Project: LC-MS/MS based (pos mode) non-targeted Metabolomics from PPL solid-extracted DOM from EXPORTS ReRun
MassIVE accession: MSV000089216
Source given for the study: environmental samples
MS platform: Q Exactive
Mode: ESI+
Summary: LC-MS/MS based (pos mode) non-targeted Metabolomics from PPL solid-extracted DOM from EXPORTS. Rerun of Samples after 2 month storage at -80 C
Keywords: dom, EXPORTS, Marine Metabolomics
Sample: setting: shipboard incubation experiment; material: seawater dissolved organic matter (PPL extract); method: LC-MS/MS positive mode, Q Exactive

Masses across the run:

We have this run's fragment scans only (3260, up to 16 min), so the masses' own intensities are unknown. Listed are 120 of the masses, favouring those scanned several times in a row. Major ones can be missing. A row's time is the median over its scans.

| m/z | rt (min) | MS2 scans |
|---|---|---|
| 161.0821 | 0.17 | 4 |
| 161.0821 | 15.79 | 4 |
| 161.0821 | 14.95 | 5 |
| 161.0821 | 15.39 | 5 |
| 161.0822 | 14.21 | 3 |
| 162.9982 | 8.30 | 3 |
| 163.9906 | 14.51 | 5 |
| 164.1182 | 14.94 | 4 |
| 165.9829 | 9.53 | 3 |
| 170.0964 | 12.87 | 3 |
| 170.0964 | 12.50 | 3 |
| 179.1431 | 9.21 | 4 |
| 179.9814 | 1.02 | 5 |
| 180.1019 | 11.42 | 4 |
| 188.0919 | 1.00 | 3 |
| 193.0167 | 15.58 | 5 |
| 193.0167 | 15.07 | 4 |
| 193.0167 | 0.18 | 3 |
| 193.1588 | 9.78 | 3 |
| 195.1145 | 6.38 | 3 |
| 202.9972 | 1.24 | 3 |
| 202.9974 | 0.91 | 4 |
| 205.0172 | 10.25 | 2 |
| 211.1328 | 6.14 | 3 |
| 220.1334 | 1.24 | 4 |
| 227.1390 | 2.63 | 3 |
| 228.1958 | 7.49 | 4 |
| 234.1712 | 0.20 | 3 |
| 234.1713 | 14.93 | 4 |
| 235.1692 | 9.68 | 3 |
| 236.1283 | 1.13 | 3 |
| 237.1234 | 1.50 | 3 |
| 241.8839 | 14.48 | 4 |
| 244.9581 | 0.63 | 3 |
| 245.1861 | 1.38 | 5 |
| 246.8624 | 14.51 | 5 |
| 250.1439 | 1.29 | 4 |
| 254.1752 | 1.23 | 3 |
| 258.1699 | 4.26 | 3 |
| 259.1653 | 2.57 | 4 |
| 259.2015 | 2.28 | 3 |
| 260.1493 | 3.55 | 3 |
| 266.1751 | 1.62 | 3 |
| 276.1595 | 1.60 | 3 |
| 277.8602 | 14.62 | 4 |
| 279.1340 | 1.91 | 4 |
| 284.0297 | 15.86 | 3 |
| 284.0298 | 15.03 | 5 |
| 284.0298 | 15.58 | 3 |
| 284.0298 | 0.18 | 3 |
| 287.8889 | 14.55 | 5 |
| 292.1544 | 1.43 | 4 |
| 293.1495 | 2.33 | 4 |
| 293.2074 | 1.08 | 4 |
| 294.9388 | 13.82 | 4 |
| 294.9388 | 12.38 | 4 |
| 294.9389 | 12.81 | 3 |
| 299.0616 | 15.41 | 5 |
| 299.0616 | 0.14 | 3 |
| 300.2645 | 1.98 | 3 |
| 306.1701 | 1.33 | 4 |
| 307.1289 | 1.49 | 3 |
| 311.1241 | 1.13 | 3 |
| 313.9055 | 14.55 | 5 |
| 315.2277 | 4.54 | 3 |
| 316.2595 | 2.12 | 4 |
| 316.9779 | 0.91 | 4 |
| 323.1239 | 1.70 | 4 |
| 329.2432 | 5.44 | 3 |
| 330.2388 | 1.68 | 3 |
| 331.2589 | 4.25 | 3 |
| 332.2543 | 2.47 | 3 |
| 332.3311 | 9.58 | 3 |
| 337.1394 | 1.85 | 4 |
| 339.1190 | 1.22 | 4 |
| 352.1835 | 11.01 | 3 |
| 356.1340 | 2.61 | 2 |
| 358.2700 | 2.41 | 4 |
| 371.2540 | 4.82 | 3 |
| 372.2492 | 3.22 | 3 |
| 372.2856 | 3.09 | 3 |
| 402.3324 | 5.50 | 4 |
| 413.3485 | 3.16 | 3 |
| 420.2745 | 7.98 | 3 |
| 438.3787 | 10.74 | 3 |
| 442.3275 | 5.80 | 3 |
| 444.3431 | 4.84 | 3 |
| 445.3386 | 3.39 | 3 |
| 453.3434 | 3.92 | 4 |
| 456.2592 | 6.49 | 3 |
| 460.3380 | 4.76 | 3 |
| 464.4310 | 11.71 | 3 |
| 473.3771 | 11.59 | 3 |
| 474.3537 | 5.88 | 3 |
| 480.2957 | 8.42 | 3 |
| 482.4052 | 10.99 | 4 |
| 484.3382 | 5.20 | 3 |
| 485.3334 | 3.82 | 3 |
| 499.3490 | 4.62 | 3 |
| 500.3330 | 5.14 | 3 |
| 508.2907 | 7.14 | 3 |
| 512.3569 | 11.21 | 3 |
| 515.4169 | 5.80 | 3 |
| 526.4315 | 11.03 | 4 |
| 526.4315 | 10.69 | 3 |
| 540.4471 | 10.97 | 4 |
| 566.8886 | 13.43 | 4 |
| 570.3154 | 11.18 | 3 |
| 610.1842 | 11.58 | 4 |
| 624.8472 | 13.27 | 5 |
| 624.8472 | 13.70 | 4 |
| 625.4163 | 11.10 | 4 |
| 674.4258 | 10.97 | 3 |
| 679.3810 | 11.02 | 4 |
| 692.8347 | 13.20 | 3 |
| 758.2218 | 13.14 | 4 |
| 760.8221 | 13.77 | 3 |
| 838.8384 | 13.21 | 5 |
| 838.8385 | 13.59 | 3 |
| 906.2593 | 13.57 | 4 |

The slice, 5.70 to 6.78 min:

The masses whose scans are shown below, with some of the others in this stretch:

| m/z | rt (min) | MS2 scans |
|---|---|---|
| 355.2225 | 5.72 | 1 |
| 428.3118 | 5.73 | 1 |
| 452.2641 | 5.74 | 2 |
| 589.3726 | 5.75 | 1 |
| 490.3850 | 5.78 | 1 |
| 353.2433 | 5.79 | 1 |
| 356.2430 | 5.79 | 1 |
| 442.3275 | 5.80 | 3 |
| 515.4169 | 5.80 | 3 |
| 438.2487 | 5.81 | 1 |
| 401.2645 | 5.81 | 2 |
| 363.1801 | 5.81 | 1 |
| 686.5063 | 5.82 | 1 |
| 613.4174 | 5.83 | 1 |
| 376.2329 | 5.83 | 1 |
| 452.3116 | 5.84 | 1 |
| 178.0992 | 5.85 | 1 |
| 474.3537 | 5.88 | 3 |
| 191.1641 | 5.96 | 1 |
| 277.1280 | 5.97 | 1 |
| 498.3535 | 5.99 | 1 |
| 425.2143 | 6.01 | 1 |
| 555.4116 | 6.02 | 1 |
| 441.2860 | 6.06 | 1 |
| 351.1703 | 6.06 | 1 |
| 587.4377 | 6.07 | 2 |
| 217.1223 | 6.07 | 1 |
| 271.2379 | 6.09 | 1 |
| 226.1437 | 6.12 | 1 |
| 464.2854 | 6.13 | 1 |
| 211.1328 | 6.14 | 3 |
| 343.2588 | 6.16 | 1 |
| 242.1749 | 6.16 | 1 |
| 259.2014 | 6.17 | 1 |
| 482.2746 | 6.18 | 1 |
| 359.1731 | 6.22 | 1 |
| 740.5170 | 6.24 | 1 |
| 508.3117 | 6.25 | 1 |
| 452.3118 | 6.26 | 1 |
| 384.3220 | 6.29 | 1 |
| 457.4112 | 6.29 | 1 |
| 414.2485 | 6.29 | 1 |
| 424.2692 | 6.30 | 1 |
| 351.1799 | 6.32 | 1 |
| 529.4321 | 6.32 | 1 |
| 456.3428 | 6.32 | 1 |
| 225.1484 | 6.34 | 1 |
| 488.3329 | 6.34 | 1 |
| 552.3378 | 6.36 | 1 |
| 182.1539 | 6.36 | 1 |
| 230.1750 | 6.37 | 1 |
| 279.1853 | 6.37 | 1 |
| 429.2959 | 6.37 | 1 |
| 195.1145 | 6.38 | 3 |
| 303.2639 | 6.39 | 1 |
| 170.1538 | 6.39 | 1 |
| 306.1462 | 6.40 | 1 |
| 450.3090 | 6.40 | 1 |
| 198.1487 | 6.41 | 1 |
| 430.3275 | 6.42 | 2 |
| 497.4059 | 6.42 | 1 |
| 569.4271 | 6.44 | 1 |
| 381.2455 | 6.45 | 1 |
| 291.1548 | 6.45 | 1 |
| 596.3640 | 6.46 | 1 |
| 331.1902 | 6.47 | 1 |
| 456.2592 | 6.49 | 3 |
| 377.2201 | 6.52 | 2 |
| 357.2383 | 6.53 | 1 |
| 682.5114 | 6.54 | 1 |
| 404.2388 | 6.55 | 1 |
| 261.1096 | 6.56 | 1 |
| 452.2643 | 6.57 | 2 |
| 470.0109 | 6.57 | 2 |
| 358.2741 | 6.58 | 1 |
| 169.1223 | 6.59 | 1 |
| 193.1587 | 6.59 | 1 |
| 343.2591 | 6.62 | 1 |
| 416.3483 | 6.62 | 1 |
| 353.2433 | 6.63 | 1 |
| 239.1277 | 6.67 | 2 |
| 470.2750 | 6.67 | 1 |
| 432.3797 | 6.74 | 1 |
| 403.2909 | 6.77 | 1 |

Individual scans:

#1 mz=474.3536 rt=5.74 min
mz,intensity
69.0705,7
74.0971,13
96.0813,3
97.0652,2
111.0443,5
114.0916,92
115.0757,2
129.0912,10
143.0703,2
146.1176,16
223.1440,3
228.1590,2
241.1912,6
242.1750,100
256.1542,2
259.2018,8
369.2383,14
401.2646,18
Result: Likely formula C24H44N2O6 ([M+NH4]+, ion C24H48N3O6+). Confidence 0.70.
Annotated peaks:
- 69.0705 = C5H9+
- 74.0971 = C4H12N+
- 111.0443 = C6H7O2+
- 114.0916 = C6H12NO+
- 129.0912 = C7H13O2+
- 146.1176 = C7H16NO2+
- 241.1912 = C13H25N2O2+
- 242.1750 = C13H24NO3+
- 259.2018 = C13H27N2O3+
- 401.2646 = C20H37N2O6+ (C4H11N lost)

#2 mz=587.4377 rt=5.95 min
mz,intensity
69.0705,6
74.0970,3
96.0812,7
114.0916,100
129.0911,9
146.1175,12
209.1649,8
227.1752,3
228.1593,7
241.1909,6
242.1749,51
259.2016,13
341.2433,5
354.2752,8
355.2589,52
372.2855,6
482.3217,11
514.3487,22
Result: Likely formula C30H55N3O7 ([M+NH4]+, ion C30H59N4O7+). Confidence 0.95.
Annotated peaks:
- 69.0705 = C5H9+
- 96.0812 = C6H10N+
- 114.0916 = C6H12NO+
- 129.0911 = C7H13O2+
- 146.1175 = C7H16NO2+
- 209.1649 = C12H21N2O+
- 228.1593 = C12H22NO3+
- 241.1909 = C13H25N2O2+
- 242.1749 = C13H24NO3+
- 259.2016 = C13H27N2O3+
- 354.2752 = C19H36N3O3+
- 514.3487 = C26H48N3O7+ (C4H11N lost)

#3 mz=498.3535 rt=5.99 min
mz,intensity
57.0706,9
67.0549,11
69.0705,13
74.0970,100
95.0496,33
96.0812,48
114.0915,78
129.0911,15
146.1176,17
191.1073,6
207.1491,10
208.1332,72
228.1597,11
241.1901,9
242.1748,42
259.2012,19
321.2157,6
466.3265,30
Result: Likely formula C26H47N3O6 ([M+H]+, ion C26H48N3O6+). Confidence 0.93. Class: Fatty Acyls.
Annotated peaks:
- 57.0706 = C4H9+
- 67.0549 = C5H7+
- 69.0705 = C5H9+
- 74.0970 = C4H12N+
- 95.0496 = C6H7O+
- 96.0812 = C6H10N+
- 114.0915 = C6H12NO+
- 129.0911 = C7H13O2+
- 146.1176 = C7H16NO2+
- 191.1073 = C12H15O2+
- 207.1491 = C12H19N2O+
- 208.1332 = C12H18NO2+
- 228.1597 = C12H22NO3+
- 242.1748 = C13H24NO3+

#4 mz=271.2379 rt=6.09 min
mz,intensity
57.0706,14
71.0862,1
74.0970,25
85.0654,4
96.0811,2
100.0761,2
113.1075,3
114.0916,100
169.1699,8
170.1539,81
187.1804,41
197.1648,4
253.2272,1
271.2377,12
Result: Likely formula C15H30N2O2 ([M+H]+, ion C15H31N2O2+). Confidence 0.99. Class: Fatty Acyls.
Chance of each structure for C15H30N2O2 [M+H]+:
- CC(C)CNC(=O)CCCCCNC(=O)CC(C)C (in silico): 8%
- CCCCNC(=O)CCCCCNC(=O)CCCC (in silico): 4%
- none of these: 88%
Annotated peaks:
- 57.0706 = C4H9+
- 74.0970 = C4H12N+
- 114.0916 = C6H12NO+
- 169.1699 = C10H21N2+
- 170.1539 = C10H20NO+
- 187.1804 = C10H23N2O+ (C5H8O lost)
- 197.1648 = C11H21N2O+ (C4H10O lost)
- 271.2377 = precursor

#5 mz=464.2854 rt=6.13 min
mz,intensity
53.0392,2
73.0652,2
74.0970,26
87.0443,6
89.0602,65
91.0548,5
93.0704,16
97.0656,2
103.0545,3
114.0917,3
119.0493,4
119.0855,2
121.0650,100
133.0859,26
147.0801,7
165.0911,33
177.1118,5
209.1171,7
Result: Ion formula C22H42NO9+; adduct and structure open. Confidence 1.00. Class: Phenol ethers.
Annotated peaks:
- 87.0443 = C4H7O2+
- 89.0602 = C4H9O2+
- 91.0548 = C7H7+
- 93.0704 = C7H9+
- 121.0650 = C8H9O+
- 133.0859 = C6H13O3+
- 147.0801 = C10H11O+
- 165.0911 = C10H13O2+
- 177.1118 = C8H17O4+
- 209.1171 = C12H17O3+

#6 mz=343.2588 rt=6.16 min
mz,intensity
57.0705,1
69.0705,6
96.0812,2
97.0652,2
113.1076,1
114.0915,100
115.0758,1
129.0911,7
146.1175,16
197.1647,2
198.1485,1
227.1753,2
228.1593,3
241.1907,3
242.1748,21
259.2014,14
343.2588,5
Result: Likely formula C18H34N2O4 ([M+H]+, ion C18H35N2O4+). Confidence 1.00. Class: Fatty Acyls.
Annotated peaks:
- 69.0705 = C5H9+
- 114.0915 = C6H12NO+
- 129.0911 = C7H13O2+
- 146.1175 = C7H16NO2+
- 242.1748 = C13H24NO3+
- 259.2014 = C13H27N2O3+ (C5H8O lost)
- 343.2588 = precursor

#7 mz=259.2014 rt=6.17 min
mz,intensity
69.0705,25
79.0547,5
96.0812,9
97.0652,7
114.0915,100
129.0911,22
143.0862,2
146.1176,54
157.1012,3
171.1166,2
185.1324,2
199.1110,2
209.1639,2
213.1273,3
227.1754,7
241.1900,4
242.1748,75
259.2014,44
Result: Ion formula C13H27N2O3+; adduct and structure open. Confidence 1.00. Class: Fatty Acyls.
Annotated peaks:
- 69.0705 = C5H9+
- 79.0547 = C6H7+
- 96.0812 = C6H10N+
- 97.0652 = C6H9O+
- 114.0915 = C6H12NO+
- 129.0911 = C7H13O2+
- 146.1176 = C7H16NO2+
- 227.1754 = C12H23N2O2+ (CH4O lost)
- 242.1748 = C13H24NO3+ (NH3 lost)
- 259.2014 = precursor

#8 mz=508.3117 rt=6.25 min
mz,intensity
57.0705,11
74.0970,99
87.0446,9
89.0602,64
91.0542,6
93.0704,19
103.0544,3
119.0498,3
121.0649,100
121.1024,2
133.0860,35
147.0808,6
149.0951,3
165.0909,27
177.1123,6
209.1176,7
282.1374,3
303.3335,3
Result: Ion formula C24H46NO10+; adduct and structure open. Confidence 0.94. Class: Phenol ethers.
Annotated peaks:
- 57.0705 = C4H9+
- 87.0446 = C4H7O2+
- 89.0602 = C4H9O2+
- 91.0542 = C7H7+
- 93.0704 = C7H9+
- 121.0649 = C8H9O+
- 133.0860 = C6H13O3+
- 147.0808 = C10H11O+
- 165.0909 = C10H13O2+
- 177.1123 = C8H17O4+
- 209.1176 = C12H17O3+

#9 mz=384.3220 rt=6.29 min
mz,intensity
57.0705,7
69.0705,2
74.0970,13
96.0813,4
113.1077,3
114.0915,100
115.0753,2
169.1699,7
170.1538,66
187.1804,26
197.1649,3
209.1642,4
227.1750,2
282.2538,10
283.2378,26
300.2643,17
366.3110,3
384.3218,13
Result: Likely formula C21H41N3O3 ([M+H]+, ion C21H42N3O3+). Confidence 0.99.
Annotated peaks:
- 57.0705 = C4H9+
- 74.0970 = C4H12N+
- 96.0813 = C6H10N+
- 114.0915 = C6H12NO+
- 169.1699 = C10H21N2+
- 170.1538 = C10H20NO+
- 187.1804 = C10H23N2O+
- 282.2538 = C16H32N3O+
- 283.2378 = C16H31N2O2+
- 384.3218 = precursor

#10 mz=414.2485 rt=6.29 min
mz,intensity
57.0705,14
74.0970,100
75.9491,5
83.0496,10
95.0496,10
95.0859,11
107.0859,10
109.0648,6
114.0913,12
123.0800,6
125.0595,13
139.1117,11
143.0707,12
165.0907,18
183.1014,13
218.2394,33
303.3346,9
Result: Ion formula C21H36NO7+; adduct and structure open. Confidence 0.99.
Annotated peaks:
- 57.0705 = C4H9+
- 74.0970 = C4H12N+
- 83.0496 = C5H7O+
- 95.0496 = C6H7O+
- 95.0859 = C7H11+
- 107.0859 = C8H11+
- 109.0648 = C7H9O+
- 114.0913 = C6H12NO+
- 123.0800 = C8H11O+
- 125.0595 = C7H9O2+
- 139.1117 = C9H15O+
- 143.0707 = C7H11O3+
- 165.0907 = C10H13O2+
- 183.1014 = C10H15O3+

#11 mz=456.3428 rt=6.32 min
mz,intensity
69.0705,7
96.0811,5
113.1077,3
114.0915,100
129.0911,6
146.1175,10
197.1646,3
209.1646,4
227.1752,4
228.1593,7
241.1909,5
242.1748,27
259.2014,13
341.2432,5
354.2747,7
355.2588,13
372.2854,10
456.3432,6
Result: Likely formula C24H45N3O5 ([M+H]+, ion C24H46N3O5+). Confidence 0.98. Class: Fatty Acyls.
Annotated peaks:
- 69.0705 = C5H9+
- 96.0811 = C6H10N+
- 114.0915 = C6H12NO+
- 129.0911 = C7H13O2+
- 146.1175 = C7H16NO2+
- 209.1646 = C12H21N2O+
- 227.1752 = C12H23N2O2+
- 228.1593 = C12H22NO3+
- 241.1909 = C13H25N2O2+
- 242.1748 = C13H24NO3+
- 259.2014 = C13H27N2O3+
- 456.3432 = precursor

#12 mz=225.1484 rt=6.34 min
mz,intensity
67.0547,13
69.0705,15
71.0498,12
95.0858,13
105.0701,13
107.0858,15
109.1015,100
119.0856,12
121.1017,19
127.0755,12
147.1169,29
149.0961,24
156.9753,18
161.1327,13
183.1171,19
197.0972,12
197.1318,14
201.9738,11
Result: Ion formula C13H21O3+; adduct and structure open. Confidence 1.00.
Annotated peaks:
- 67.0547 = C5H7+
- 69.0705 = C5H9+
- 71.0498 = C4H7O+
- 95.0858 = C7H11+
- 105.0701 = C8H9+
- 107.0858 = C8H11+
- 109.1015 = C8H13+
- 119.0856 = C9H11+
- 121.1017 = C9H13+
- 127.0755 = C7H11O2+ (C6H10O lost)
- 147.1169 = C11H15+ (C2H6O3 lost)
- 149.0961 = C10H13O+ (C3H8O2 lost)
- 161.1327 = C12H17+ (CH2O2 + H2O lost)

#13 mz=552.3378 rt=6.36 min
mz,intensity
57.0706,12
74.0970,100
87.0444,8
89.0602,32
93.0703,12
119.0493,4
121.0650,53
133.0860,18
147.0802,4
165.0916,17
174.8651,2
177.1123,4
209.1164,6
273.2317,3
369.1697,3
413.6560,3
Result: Ion formula C26H50NO11+; adduct and structure open. Confidence 0.96. Class: Phenol ethers.
Annotated peaks:
- 57.0706 = C4H9+
- 87.0444 = C4H7O2+
- 89.0602 = C4H9O2+
- 93.0703 = C7H9+
- 119.0493 = C8H7O+
- 121.0650 = C8H9O+
- 133.0860 = C6H13O3+
- 147.0802 = C10H11O+
- 165.0916 = C10H13O2+
- 177.1123 = C8H17O4+

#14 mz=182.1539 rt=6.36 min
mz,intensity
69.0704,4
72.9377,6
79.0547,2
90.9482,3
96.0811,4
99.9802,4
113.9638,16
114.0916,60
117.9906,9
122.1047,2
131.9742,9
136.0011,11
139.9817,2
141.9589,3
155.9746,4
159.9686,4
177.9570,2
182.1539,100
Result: Ion formula C11H20NO+; adduct and structure open. Confidence 0.91.
Chance of each structure:
- N-cyclopentylcyclopentanecarboxamide, O=C(NC1CCCC1)C1CCCC1 as [M+H]+: 12%
- 1-cyclopentylazepan-2-one, O=C1CCCCCN1C1CCCC1 as [M+H]+: 8%
- 6-(cyclopentylamino)hexanoic acid, O=C(O)CCCCCNC1CCCC1 as [M+H-H2O]+: 3%
- none of these: 77%
Annotated peaks:
- 69.0704 = C5H9+
- 96.0811 = C6H10N+ (C5H10O lost)
- 114.0916 = C6H12NO+ (C5H8 lost)
- 182.1539 = precursor

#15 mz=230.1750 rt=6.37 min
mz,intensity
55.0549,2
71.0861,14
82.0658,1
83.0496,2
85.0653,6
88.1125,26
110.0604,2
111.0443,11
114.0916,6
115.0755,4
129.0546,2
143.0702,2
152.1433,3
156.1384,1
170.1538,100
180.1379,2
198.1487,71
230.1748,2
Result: Likely formula C12H23NO3 ([M+H]+, ion C12H24NO3+). Confidence 0.99. Class: Fatty Acyls.
Annotated peaks:
- 71.0861 = C5H11+
- 85.0653 = C5H9O+
- 88.1125 = C5H14N+
- 111.0443 = C6H7O2+
- 114.0916 = C6H12NO+
- 115.0755 = C6H11O2+
- 170.1538 = C10H20NO+ (C2H4O2 lost)
- 198.1487 = C11H20NO2+ (CH4O lost)
- 230.1748 = precursor

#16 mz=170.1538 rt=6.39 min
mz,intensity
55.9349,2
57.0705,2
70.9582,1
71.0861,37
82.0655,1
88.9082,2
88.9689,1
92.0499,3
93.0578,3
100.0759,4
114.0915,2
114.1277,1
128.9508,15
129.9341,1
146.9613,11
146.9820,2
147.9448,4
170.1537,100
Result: Ion formula C10H20NO+; adduct and structure open. Possibly formed in the source. Confidence 1.00.
Annotated peaks:
- 57.0705 = C4H9+
- 71.0861 = C5H11+ (C5H9NO lost)
- 100.0759 = C5H10NO+ (C5H10 lost)
- 114.0915 = C6H12NO+ (C4H8 lost)
- 170.1537 = precursor

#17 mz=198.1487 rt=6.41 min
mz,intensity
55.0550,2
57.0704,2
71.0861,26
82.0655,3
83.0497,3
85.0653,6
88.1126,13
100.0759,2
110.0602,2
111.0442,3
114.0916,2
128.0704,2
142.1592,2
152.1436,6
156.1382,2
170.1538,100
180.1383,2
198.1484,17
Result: Ion formula C11H20NO2+; adduct and structure open. Possibly formed in the source. Confidence 1.00.
Annotated peaks:
- 71.0861 = C5H11+
- 85.0653 = C5H9O+
- 88.1126 = C5H14N+
- 152.1436 = C10H18N+ (CH2O2 lost)
- 170.1538 = C10H20NO+ (CO lost)
- 198.1484 = precursor

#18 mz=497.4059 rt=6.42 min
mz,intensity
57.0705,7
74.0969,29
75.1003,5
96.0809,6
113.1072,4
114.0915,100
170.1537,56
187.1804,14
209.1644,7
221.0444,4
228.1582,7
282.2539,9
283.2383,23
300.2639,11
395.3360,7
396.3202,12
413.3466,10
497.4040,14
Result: Likely formula C27H52N4O4 ([M+H]+, ion C27H53N4O4+). Confidence 0.97. Class: Fatty Acyls.
Annotated peaks:
- 57.0705 = C4H9+
- 74.0969 = C4H12N+
- 96.0809 = C6H10N+
- 113.1072 = C6H13N2+
- 114.0915 = C6H12NO+
- 170.1537 = C10H20NO+
- 187.1804 = C10H23N2O+
- 209.1644 = C12H21N2O+
- 282.2539 = C16H32N3O+
- 283.2383 = C16H31N2O2+
- 497.4040 = precursor

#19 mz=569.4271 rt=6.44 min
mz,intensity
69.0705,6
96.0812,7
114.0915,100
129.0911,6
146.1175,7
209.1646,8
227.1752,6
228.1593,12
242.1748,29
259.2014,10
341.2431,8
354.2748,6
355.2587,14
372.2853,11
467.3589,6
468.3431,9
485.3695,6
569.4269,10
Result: Likely formula C30H56N4O6 ([M+H]+, ion C30H57N4O6+). Confidence 0.99. Class: Fatty Acyls.
Chance of each structure for C30H56N4O6 [M+H]+:
- CCCCC(=O)NCCCCCC(=O)NCCCCCC(=O)NCCCCCC(=O)NCCCCCC(=O)OC (in silico): 14%
- none of these: 86%
Annotated peaks:
- 69.0705 = C5H9+
- 96.0812 = C6H10N+
- 114.0915 = C6H12NO+
- 129.0911 = C7H13O2+
- 146.1175 = C7H16NO2+
- 209.1646 = C12H21N2O+
- 227.1752 = C12H23N2O2+
- 228.1593 = C12H22NO3+
- 259.2014 = C13H27N2O3+
- 468.3431 = C25H46N3O5+
- 569.4269 = precursor

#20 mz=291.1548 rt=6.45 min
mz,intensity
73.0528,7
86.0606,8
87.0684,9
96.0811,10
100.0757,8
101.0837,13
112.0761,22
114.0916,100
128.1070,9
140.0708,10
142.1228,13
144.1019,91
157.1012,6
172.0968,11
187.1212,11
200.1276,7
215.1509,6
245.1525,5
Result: Likely formula C12H22N2O6 ([M+H]+, ion C12H23N2O6+). Confidence 0.90.
Annotated peaks:
- 86.0606 = C4H8NO+
- 96.0811 = C6H10N+
- 100.0757 = C5H10NO+
- 112.0761 = C6H10NO+
- 114.0916 = C6H12NO+
- 128.1070 = C7H14NO+
- 140.0708 = C7H10NO2+
- 142.1228 = C8H16NO+
- 144.1019 = C7H14NO2+
- 172.0968 = C8H14NO3+

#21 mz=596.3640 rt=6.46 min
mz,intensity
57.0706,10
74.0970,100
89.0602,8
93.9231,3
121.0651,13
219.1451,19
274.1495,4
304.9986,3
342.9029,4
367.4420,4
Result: Ion formula C28H54NO12+; adduct and structure open. Confidence 0.95.
Annotated peaks:
- 57.0706 = C4H9+
- 89.0602 = C4H9O2+
- 121.0651 = C8H9O+

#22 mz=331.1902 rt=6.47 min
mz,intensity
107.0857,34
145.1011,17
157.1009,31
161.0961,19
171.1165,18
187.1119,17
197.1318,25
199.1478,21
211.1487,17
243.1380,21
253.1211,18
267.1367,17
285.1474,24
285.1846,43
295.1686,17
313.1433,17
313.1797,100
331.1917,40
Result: Ion formula C20H27O4+; adduct and structure open. Confidence 1.00.
Annotated peaks:
- 107.0857 = C8H11+
- 145.1011 = C11H13+
- 157.1009 = C12H13+
- 161.0961 = C11H13O+
- 171.1165 = C13H15+
- 187.1119 = C13H15O+
- 199.1478 = C15H19+
- 211.1487 = C16H19+
- 243.1380 = C16H19O2+ (C4H8O2 lost)
- 313.1797 = C20H25O3+ (H2O lost)
- 331.1917 = precursor

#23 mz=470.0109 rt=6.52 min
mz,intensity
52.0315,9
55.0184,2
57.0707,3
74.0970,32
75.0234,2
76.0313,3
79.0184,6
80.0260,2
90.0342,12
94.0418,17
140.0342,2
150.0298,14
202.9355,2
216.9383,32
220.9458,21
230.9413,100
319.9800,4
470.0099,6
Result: Level 2: Iodonitrotetrazolium | C19H13IN5O2 | [M]+ | O=[N+]([O-])c1ccc(-[n+]2nc(-c3ccccc3)nn2-c2ccc(I)cc2)cc1

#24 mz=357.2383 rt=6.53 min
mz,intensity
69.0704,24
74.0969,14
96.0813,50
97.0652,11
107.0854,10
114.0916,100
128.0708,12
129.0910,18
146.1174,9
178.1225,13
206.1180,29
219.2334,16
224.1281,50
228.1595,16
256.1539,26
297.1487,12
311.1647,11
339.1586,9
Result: Ion formula C18H33N2O5+; adduct and structure open. Confidence 0.91.
Annotated peaks:
- 69.0704 = C5H9+
- 74.0969 = C4H12N+
- 96.0813 = C6H10N+
- 97.0652 = C6H9O+
- 107.0854 = C8H11+
- 114.0916 = C6H12NO+
- 128.0708 = C6H10NO2+
- 129.0910 = C7H13O2+
- 146.1174 = C7H16NO2+
- 178.1225 = C11H16NO+
- 224.1281 = C12H18NO3+
- 228.1595 = C12H22NO3+

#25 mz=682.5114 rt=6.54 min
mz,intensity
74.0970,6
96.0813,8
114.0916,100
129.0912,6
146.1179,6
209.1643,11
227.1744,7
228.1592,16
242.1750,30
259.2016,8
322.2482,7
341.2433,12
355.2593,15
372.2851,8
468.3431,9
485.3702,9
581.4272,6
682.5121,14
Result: Likely formula C36H67N5O7 ([M+H]+, ion C36H68N5O7+). Confidence 0.95. Class: Fatty Acyls.
Annotated peaks:
- 74.0970 = C4H12N+
- 96.0813 = C6H10N+
- 114.0916 = C6H12NO+
- 129.0912 = C7H13O2+
- 146.1179 = C7H16NO2+
- 209.1643 = C10H19N5+•
- 228.1592 = C12H22NO3+
- 242.1750 = C13H24NO3+
- 259.2016 = C13H27N2O3+
- 341.2433 = C16H31N5O3+•
- 355.2593 = C19H35N2O4+
- 468.3431 = C25H46N3O5+
- 485.3702 = C25H49N4O5+
- 581.4272 = C31H57N4O6+
- 682.5121 = precursor

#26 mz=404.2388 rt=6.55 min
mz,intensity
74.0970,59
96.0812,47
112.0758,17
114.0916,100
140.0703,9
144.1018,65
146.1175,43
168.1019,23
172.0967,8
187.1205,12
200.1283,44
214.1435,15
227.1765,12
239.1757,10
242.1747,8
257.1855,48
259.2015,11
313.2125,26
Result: Likely formula C18H33N3O7 ([M+H]+, ion C18H34N3O7+). Confidence 0.91.
Annotated peaks:
- 74.0970 = C4H12N+
- 96.0812 = C6H10N+
- 112.0758 = C6H10NO+
- 114.0916 = C6H12NO+
- 140.0703 = C7H10NO2+
- 144.1018 = C7H14NO2+
- 146.1175 = C7H16NO2+
- 168.1019 = C9H14NO2+
- 172.0967 = C8H14NO3+
- 200.1283 = C10H18NO3+
- 214.1435 = C11H20NO3+
- 227.1765 = C12H23N2O2+
- 239.1757 = C13H23N2O2+
- 259.2015 = C13H27N2O3+
- 313.2125 = C16H29N2O4+ (C2H5NO3 lost)

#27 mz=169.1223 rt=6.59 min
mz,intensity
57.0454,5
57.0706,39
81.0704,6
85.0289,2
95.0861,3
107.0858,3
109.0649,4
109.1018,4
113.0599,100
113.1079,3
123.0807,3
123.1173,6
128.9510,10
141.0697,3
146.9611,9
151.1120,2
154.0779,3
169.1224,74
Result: Likely formula C10H16O2 ([M+H]+, ion C10H17O2+). Confidence 0.99.
Annotated peaks:
- 57.0706 = C4H9+
- 81.0704 = C6H9+ (C4H8O2 lost)
- 109.1018 = C8H13+ (C2H4O2 lost)
- 113.0599 = C6H9O2+ (C4H8 lost)
- 123.1173 = C9H15+ (CH2O2 lost)
- 169.1224 = precursor

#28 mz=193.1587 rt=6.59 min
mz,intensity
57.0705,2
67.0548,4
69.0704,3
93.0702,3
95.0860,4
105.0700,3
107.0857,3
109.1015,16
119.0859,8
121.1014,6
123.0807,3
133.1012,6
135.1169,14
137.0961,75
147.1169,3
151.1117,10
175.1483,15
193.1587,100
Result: Level 3: related to the [M+H]+ ion of Cashmeran, CC1C(C)(C)C2=C(C(=O)CCC2)C1(C)C, with -CH2 (-14.0157 Da). Formula C13H20O, [M+H]+. Suggests one CH2 fewer (demethylated form or lower homolog). The scaffold is a hypothesis.
Annotated peaks:
- 67.0548 = C5H7+
- 69.0704 = C5H9+
- 93.0702 = C7H9+
- 95.0860 = C7H11+ (C6H10O lost)
- 105.0700 = C8H9+ (C5H12O lost)
- 107.0857 = C8H11+ (C5H10O lost)
- 109.1015 = C8H13+ (C5H8O lost)
- 119.0859 = C9H11+ (C4H10O lost)
- 121.1014 = C9H13+ (C4H8O lost)
- 123.0807 = C8H11O+ (C5H10 lost)
- 133.1012 = C10H13+ (C3H8O lost)
- 135.1169 = C10H15+ (C3H6O lost)
- 137.0961 = C9H13O+ (C4H8 lost)
- 147.1169 = C11H15+ (C2H6O lost)
- 151.1117 = C10H15O+ (C3H6 lost)
- 175.1483 = C13H19+ (H2O lost)
- 193.1587 = precursor

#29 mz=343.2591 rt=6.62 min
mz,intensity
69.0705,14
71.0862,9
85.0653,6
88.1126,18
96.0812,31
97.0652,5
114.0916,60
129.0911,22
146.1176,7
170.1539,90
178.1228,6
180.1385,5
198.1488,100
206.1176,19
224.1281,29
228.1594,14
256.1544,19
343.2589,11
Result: Ion formula C18H35N2O4+; adduct and structure open. Confidence 1.00.
Annotated peaks:
- 69.0705 = C5H9+
- 71.0862 = C5H11+
- 85.0653 = C5H9O+
- 88.1126 = C5H14N+
- 96.0812 = C6H10N+
- 97.0652 = C6H9O+
- 114.0916 = C6H12NO+
- 129.0911 = C7H13O2+
- 146.1176 = C7H16NO2+
- 170.1539 = C10H20NO+
- 178.1228 = C11H16NO+
- 180.1385 = C11H18NO+
- 198.1488 = C11H20NO2+
- 228.1594 = C12H22NO3+
- 256.1544 = C13H22NO4+ (C5H13N lost)
- 343.2589 = precursor

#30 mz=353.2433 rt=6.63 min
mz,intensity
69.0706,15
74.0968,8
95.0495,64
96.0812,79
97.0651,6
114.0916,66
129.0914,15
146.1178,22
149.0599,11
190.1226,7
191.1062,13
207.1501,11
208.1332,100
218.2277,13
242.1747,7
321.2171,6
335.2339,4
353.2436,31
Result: Likely formula C19H32N2O4 ([M+H]+, ion C19H33N2O4+). Confidence 0.84.
Annotated peaks:
- 69.0706 = C5H9+
- 74.0968 = C4H12N+
- 95.0495 = C6H7O+
- 96.0812 = C6H10N+
- 97.0651 = C6H9O+
- 114.0916 = C6H12NO+
- 129.0914 = C7H13O2+
- 146.1178 = C7H16NO2+
- 149.0599 = C9H9O2+
- 190.1226 = C12H16NO+
- 191.1062 = C12H15O2+
- 207.1501 = C12H19N2O+
- 208.1332 = C12H18NO2+
- 242.1747 = C13H24NO3+
- 335.2339 = C19H31N2O3+ (H2O lost)
- 353.2436 = precursor

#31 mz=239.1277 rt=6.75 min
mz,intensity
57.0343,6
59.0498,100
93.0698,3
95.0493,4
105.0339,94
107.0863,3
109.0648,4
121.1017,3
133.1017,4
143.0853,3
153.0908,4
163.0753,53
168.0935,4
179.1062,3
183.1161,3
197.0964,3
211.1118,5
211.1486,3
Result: Likely formula C13H18O4 ([M+H]+, ion C13H19O4+). Confidence 0.95.
Chance of each structure for C13H18O4 [M+H]+:
- 2-[2-(2-methoxyethoxy)ethoxy]-1-phenylethanone, COCCOCCOCC(=O)c1ccccc1: 14%
- 1-(2-hydroxypropoxy)propan-2-yl benzoate, CC(O)COCC(C)OC(=O)c1ccccc1: 9%
- none of these: 77%
Annotated peaks:
- 57.0343 = C3H5O+
- 59.0498 = C3H7O+
- 105.0339 = C7H5O+
- 133.1017 = C10H13+
- 163.0753 = C10H11O2+ (C3H8O2 lost)

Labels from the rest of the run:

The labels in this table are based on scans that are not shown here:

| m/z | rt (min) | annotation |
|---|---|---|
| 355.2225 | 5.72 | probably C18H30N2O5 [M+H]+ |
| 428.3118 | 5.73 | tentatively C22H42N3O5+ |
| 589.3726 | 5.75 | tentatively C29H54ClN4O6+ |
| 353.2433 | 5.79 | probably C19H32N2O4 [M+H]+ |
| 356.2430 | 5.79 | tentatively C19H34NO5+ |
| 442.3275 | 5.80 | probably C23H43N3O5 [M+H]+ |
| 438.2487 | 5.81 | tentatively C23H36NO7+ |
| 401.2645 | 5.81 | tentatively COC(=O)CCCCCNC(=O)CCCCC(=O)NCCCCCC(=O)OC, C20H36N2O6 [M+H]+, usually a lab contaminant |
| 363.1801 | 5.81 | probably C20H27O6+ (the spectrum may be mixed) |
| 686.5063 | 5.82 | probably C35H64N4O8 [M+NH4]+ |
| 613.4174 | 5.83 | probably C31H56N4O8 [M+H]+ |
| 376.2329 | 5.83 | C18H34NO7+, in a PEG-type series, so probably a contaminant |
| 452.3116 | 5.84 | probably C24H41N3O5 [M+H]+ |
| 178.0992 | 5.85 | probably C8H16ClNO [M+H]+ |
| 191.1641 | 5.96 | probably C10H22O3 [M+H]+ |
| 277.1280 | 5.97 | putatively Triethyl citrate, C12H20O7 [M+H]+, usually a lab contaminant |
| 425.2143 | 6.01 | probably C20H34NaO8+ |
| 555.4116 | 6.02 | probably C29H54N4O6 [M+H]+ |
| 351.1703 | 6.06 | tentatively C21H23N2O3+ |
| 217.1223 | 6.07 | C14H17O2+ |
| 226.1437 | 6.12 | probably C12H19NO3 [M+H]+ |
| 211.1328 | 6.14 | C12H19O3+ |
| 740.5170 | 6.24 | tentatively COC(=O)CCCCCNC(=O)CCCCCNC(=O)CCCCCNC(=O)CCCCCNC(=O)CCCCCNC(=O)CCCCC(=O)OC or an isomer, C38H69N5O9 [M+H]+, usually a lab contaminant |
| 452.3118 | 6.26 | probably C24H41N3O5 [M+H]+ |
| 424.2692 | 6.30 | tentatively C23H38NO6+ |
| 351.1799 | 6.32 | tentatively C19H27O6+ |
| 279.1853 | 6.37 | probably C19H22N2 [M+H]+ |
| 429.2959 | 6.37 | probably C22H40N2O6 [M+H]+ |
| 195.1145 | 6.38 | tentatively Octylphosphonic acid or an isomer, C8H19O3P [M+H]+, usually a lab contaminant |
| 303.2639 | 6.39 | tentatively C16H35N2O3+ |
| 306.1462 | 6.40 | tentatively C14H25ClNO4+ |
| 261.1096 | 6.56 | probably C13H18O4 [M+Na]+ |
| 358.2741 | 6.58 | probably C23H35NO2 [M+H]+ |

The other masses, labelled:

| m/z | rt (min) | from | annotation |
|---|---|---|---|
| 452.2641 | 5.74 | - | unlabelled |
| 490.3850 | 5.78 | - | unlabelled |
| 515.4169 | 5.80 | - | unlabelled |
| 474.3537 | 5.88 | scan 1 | probably C24H44N2O6 [M+NH4]+ |
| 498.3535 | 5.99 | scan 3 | probably C26H47N3O6 [M+H]+ |
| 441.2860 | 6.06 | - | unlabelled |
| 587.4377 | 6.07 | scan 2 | probably C30H55N3O7 [M+NH4]+ |
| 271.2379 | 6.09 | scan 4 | probably C15H30N2O2 [M+H]+ |
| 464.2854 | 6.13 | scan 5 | C22H42NO9+, in a PEG-type series, so probably a contaminant |
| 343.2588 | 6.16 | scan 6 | probably C18H34N2O4 [M+H]+ |
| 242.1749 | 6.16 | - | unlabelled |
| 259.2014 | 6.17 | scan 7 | C13H27N2O3+ |
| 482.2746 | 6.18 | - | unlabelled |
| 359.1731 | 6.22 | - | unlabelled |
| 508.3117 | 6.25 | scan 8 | C24H46NO10+, in a PEG-type series, so probably a contaminant |
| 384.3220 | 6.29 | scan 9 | probably C21H41N3O3 [M+H]+ |
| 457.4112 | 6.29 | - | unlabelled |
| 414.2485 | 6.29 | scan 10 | C21H36NO7+ |
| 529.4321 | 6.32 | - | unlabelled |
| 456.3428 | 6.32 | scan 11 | probably C24H45N3O5 [M+H]+ |
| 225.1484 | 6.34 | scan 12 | C13H21O3+ |
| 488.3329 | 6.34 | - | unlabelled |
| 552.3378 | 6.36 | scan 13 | C26H50NO11+, in a PEG-type series, so probably a contaminant |
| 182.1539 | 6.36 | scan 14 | C11H20NO+ |
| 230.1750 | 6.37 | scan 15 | probably C12H23NO3 [M+H]+ |
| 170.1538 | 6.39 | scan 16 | C10H20NO+ |
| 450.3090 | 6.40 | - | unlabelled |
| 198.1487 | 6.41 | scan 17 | C11H20NO2+ |
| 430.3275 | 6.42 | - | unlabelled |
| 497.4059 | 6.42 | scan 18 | probably C27H52N4O4 [M+H]+ |
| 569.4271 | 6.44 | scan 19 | probably C30H56N4O6 [M+H]+ |
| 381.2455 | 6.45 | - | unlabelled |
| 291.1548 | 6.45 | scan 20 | probably C12H22N2O6 [M+H]+ |
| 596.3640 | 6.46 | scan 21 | C28H54NO12+, in a PEG-type series, so probably a contaminant |
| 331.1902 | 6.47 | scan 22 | C20H27O4+ |
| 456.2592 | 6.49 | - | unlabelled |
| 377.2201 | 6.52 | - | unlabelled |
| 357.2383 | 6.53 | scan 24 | C18H33N2O5+ |
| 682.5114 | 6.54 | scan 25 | probably C36H67N5O7 [M+H]+ |
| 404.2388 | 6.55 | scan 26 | probably C18H33N3O7 [M+H]+ |
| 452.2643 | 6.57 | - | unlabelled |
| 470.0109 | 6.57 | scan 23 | putatively Iodonitrotetrazolium, C19H13IN5O2 [M]+ |
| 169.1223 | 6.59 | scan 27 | probably C10H16O2 [M+H]+ |
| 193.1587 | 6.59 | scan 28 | probably C13H20O [M+H]+ |
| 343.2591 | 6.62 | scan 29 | C18H35N2O4+ |
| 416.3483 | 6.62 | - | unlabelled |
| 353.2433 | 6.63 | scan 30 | probably C19H32N2O4 [M+H]+ |
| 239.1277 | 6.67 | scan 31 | probably C13H18O4 [M+H]+ |
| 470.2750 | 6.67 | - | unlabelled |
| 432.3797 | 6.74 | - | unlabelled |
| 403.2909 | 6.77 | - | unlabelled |